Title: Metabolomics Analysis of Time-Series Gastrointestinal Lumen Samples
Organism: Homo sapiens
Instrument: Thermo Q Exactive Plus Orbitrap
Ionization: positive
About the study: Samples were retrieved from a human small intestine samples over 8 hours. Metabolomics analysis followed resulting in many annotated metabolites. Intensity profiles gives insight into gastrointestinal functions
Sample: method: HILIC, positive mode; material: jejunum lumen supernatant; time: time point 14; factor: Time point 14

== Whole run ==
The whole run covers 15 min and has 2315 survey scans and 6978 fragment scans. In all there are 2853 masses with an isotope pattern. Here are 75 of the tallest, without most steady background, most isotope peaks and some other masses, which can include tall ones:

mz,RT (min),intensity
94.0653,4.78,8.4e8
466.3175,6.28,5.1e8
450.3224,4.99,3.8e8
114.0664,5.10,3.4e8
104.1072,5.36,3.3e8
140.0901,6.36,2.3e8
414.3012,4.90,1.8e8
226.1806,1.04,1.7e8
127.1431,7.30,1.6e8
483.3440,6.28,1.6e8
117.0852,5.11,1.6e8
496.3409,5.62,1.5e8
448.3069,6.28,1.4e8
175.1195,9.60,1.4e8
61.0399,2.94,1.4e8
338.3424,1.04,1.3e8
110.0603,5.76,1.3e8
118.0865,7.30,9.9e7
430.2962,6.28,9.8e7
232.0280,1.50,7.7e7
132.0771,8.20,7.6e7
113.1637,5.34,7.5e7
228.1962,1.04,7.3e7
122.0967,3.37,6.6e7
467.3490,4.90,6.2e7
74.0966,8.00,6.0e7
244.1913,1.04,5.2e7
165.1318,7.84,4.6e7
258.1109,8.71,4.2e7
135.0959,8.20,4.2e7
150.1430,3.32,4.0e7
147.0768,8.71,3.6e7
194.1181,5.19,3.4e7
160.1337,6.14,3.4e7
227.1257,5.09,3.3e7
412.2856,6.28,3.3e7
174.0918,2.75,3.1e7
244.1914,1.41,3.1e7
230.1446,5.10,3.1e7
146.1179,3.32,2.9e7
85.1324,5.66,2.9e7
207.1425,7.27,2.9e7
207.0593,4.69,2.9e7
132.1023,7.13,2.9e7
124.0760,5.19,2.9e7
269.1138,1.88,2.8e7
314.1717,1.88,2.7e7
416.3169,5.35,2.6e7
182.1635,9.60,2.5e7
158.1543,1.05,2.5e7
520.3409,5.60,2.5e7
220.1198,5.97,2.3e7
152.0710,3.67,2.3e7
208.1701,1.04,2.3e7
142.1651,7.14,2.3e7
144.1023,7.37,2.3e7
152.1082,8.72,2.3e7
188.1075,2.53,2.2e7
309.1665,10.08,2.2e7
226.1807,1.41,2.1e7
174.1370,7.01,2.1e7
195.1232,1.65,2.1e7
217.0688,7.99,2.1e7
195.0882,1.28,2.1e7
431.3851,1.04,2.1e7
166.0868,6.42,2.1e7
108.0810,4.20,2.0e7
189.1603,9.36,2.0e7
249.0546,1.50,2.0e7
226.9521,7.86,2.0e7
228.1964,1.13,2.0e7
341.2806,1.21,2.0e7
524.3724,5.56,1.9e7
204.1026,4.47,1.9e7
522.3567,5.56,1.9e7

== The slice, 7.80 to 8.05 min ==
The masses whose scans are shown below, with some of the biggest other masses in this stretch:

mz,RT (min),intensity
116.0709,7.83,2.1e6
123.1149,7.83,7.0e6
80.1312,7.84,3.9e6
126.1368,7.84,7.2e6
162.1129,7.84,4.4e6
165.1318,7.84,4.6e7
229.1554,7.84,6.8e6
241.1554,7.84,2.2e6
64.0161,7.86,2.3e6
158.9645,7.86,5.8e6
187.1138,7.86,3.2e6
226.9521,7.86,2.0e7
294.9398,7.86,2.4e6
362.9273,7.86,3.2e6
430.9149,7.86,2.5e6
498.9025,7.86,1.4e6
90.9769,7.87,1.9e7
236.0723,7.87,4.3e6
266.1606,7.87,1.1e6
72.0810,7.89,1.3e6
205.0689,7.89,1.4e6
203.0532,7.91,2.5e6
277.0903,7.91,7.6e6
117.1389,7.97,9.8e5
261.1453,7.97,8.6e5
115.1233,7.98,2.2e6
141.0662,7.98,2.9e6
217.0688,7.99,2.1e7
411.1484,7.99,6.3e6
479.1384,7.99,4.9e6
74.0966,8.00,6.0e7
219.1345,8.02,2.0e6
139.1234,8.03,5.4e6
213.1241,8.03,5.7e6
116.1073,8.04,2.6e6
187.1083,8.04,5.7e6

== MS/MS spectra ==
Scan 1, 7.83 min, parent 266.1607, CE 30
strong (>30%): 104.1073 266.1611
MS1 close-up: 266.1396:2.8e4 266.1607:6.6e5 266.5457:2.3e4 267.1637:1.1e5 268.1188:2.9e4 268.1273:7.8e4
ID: Best ion formula, uncertain: C11H24NO6+. This ion alone may not settle the call.
Annotated peaks: 266.1611 precursor | 104.1073 C5H14NO+

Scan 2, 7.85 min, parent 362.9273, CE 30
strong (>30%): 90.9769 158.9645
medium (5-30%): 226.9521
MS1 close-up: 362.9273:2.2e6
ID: Likely salt cluster ion.

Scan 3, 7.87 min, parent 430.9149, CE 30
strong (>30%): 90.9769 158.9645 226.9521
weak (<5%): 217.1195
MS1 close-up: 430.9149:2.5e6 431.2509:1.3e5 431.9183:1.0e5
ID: Likely salt cluster ion.

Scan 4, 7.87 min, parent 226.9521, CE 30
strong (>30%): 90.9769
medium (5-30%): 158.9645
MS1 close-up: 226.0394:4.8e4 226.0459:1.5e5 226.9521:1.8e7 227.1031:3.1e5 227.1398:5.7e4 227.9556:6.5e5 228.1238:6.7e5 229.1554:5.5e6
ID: Likely salt cluster ion.

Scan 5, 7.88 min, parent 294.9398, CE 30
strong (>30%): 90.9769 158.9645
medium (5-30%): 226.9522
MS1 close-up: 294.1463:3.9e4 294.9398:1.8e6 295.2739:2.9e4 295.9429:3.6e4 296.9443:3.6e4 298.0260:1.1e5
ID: Likely salt cluster ion.

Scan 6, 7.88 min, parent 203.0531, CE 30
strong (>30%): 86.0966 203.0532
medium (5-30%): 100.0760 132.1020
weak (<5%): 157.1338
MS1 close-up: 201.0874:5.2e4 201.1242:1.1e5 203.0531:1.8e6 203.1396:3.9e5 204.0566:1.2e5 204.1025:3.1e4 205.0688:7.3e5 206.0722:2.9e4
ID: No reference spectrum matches. No formula scored well.

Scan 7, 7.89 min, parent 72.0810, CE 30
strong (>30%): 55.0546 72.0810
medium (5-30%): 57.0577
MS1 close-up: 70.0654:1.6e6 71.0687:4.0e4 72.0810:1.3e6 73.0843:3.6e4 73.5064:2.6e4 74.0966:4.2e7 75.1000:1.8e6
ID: Composition C4H10N+; not identified further.
Annotated peaks: 72.0810 precursor | 55.0546 C4H7+ (NH3 lost)

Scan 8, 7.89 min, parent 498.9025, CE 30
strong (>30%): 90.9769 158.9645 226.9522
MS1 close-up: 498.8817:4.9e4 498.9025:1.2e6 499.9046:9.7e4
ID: Likely salt cluster ion.

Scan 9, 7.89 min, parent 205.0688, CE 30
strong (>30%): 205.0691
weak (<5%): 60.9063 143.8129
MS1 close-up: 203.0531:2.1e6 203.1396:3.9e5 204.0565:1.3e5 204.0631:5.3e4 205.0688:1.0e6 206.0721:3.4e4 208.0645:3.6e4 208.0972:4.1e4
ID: Composition C6H14NaO6+; not identified further. This ion alone may not settle the call.

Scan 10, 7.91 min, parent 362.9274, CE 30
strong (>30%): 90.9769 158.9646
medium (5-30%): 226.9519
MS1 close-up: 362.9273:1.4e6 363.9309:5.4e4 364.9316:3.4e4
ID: Likely salt cluster ion.

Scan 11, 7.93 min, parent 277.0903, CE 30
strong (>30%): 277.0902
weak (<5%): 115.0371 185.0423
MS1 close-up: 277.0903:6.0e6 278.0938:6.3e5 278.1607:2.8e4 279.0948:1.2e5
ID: Likely formula C9H18O8 ([M+Na]+, ion C9H18NaO8+).
Candidates for C9H18O8 [M+Na]+, with the chance of each: OCC(O)COC1OC(CO)C(O)C(O)C1O (43%) | 2-(alpha-galactosyl)glycerol, OCC(CO)OC1OC(CO)C(O)C(O)C1O (29%) | something else (28%)
Annotated peaks: 277.0902 precursor | 185.0423 C6H10NaO5+ (C3H8O3 lost) | 115.0371 C3H8NaO3+

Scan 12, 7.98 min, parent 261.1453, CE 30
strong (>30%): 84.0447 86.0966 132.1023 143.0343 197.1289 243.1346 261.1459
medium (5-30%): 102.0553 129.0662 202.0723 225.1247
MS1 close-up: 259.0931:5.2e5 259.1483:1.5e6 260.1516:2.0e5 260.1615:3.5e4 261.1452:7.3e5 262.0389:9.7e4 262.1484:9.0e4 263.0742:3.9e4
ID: Likely formula C11H20N2O5 ([M+H]+, ion C11H21N2O5+). Class: Carboxylic acids and derivatives.
Candidates for C11H20N2O5 [M+H]+, with the chance of each: Glu-Leu, CC(C)CC(NC(=O)C(N)CCC(=O)O)C(=O)O (50%) | glutamylisoleucine, CCC(C)C(NC(=O)C(N)CCC(=O)O)C(=O)O (4%) | something else (46%)
Annotated peaks: 261.1459 precursor | 243.1346 C11H19N2O4+ (H2O lost) | 225.1247 C11H17N2O3+ (2 H2O lost) | 202.0723 C8H12NO5+ (C3H9N lost) | 197.1289 C10H17N2O2+ (CH2O2 + H2O lost) | 143.0343 C6H7O4+ | 132.1023 C6H14NO2+ | 129.0662 C5H9N2O2+ | 102.0553 C4H8NO2+ | 86.0966 C5H12N+ | 84.0447 C4H6NO+

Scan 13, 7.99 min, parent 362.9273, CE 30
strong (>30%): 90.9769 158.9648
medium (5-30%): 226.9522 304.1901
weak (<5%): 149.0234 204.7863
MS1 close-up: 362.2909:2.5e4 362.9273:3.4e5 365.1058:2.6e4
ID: Likely salt cluster ion.

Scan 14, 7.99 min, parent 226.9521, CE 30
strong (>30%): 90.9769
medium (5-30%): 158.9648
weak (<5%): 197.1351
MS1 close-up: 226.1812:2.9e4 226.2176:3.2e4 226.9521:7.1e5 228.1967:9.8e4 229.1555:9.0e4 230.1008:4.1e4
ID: Likely salt cluster ion.

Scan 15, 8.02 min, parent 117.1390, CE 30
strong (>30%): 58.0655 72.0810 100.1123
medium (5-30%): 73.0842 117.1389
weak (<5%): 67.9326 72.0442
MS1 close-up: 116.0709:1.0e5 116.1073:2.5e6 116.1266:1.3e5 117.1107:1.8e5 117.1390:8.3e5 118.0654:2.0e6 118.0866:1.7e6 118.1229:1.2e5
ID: Likely formula C6H16N2 ([M+H]+, ion C6H17N2+). Class: Organonitrogen compounds.
Annotated peaks: 117.1389 precursor | 100.1123 C6H14N+ (NH3 lost) | 72.0810 C4H10N+ (C2H7N lost) | 58.0655 C3H8N+ (C3H9N lost)

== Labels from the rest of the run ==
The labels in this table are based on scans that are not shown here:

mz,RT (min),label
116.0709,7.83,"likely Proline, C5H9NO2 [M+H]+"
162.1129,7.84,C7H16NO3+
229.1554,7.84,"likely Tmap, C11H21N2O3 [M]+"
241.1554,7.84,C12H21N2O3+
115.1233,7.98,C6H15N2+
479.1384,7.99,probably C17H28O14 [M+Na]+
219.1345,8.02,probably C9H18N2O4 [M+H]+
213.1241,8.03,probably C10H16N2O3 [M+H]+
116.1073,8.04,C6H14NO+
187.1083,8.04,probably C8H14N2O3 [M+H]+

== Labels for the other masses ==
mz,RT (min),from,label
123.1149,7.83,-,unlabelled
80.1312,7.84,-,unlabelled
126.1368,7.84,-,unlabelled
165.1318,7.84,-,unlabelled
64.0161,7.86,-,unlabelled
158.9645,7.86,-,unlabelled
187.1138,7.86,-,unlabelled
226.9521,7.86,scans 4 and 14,probably a salt cluster ion
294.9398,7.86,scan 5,probably a salt cluster ion
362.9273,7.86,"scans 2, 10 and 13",probably a salt cluster ion
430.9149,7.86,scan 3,probably a salt cluster ion
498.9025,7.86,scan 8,probably a salt cluster ion
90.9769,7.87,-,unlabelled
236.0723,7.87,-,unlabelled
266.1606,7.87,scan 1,tentatively C11H24NO6+
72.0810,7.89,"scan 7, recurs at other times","C4H10N+ (perhaps background, or a peak's tail)"
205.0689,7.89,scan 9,probably C6H14NaO6+
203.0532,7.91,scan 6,unlabelled
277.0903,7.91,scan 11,probably C9H18O8 [M+Na]+
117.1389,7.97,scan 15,probably C6H16N2 [M+H]+
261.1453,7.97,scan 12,probably C11H20N2O5 [M+H]+
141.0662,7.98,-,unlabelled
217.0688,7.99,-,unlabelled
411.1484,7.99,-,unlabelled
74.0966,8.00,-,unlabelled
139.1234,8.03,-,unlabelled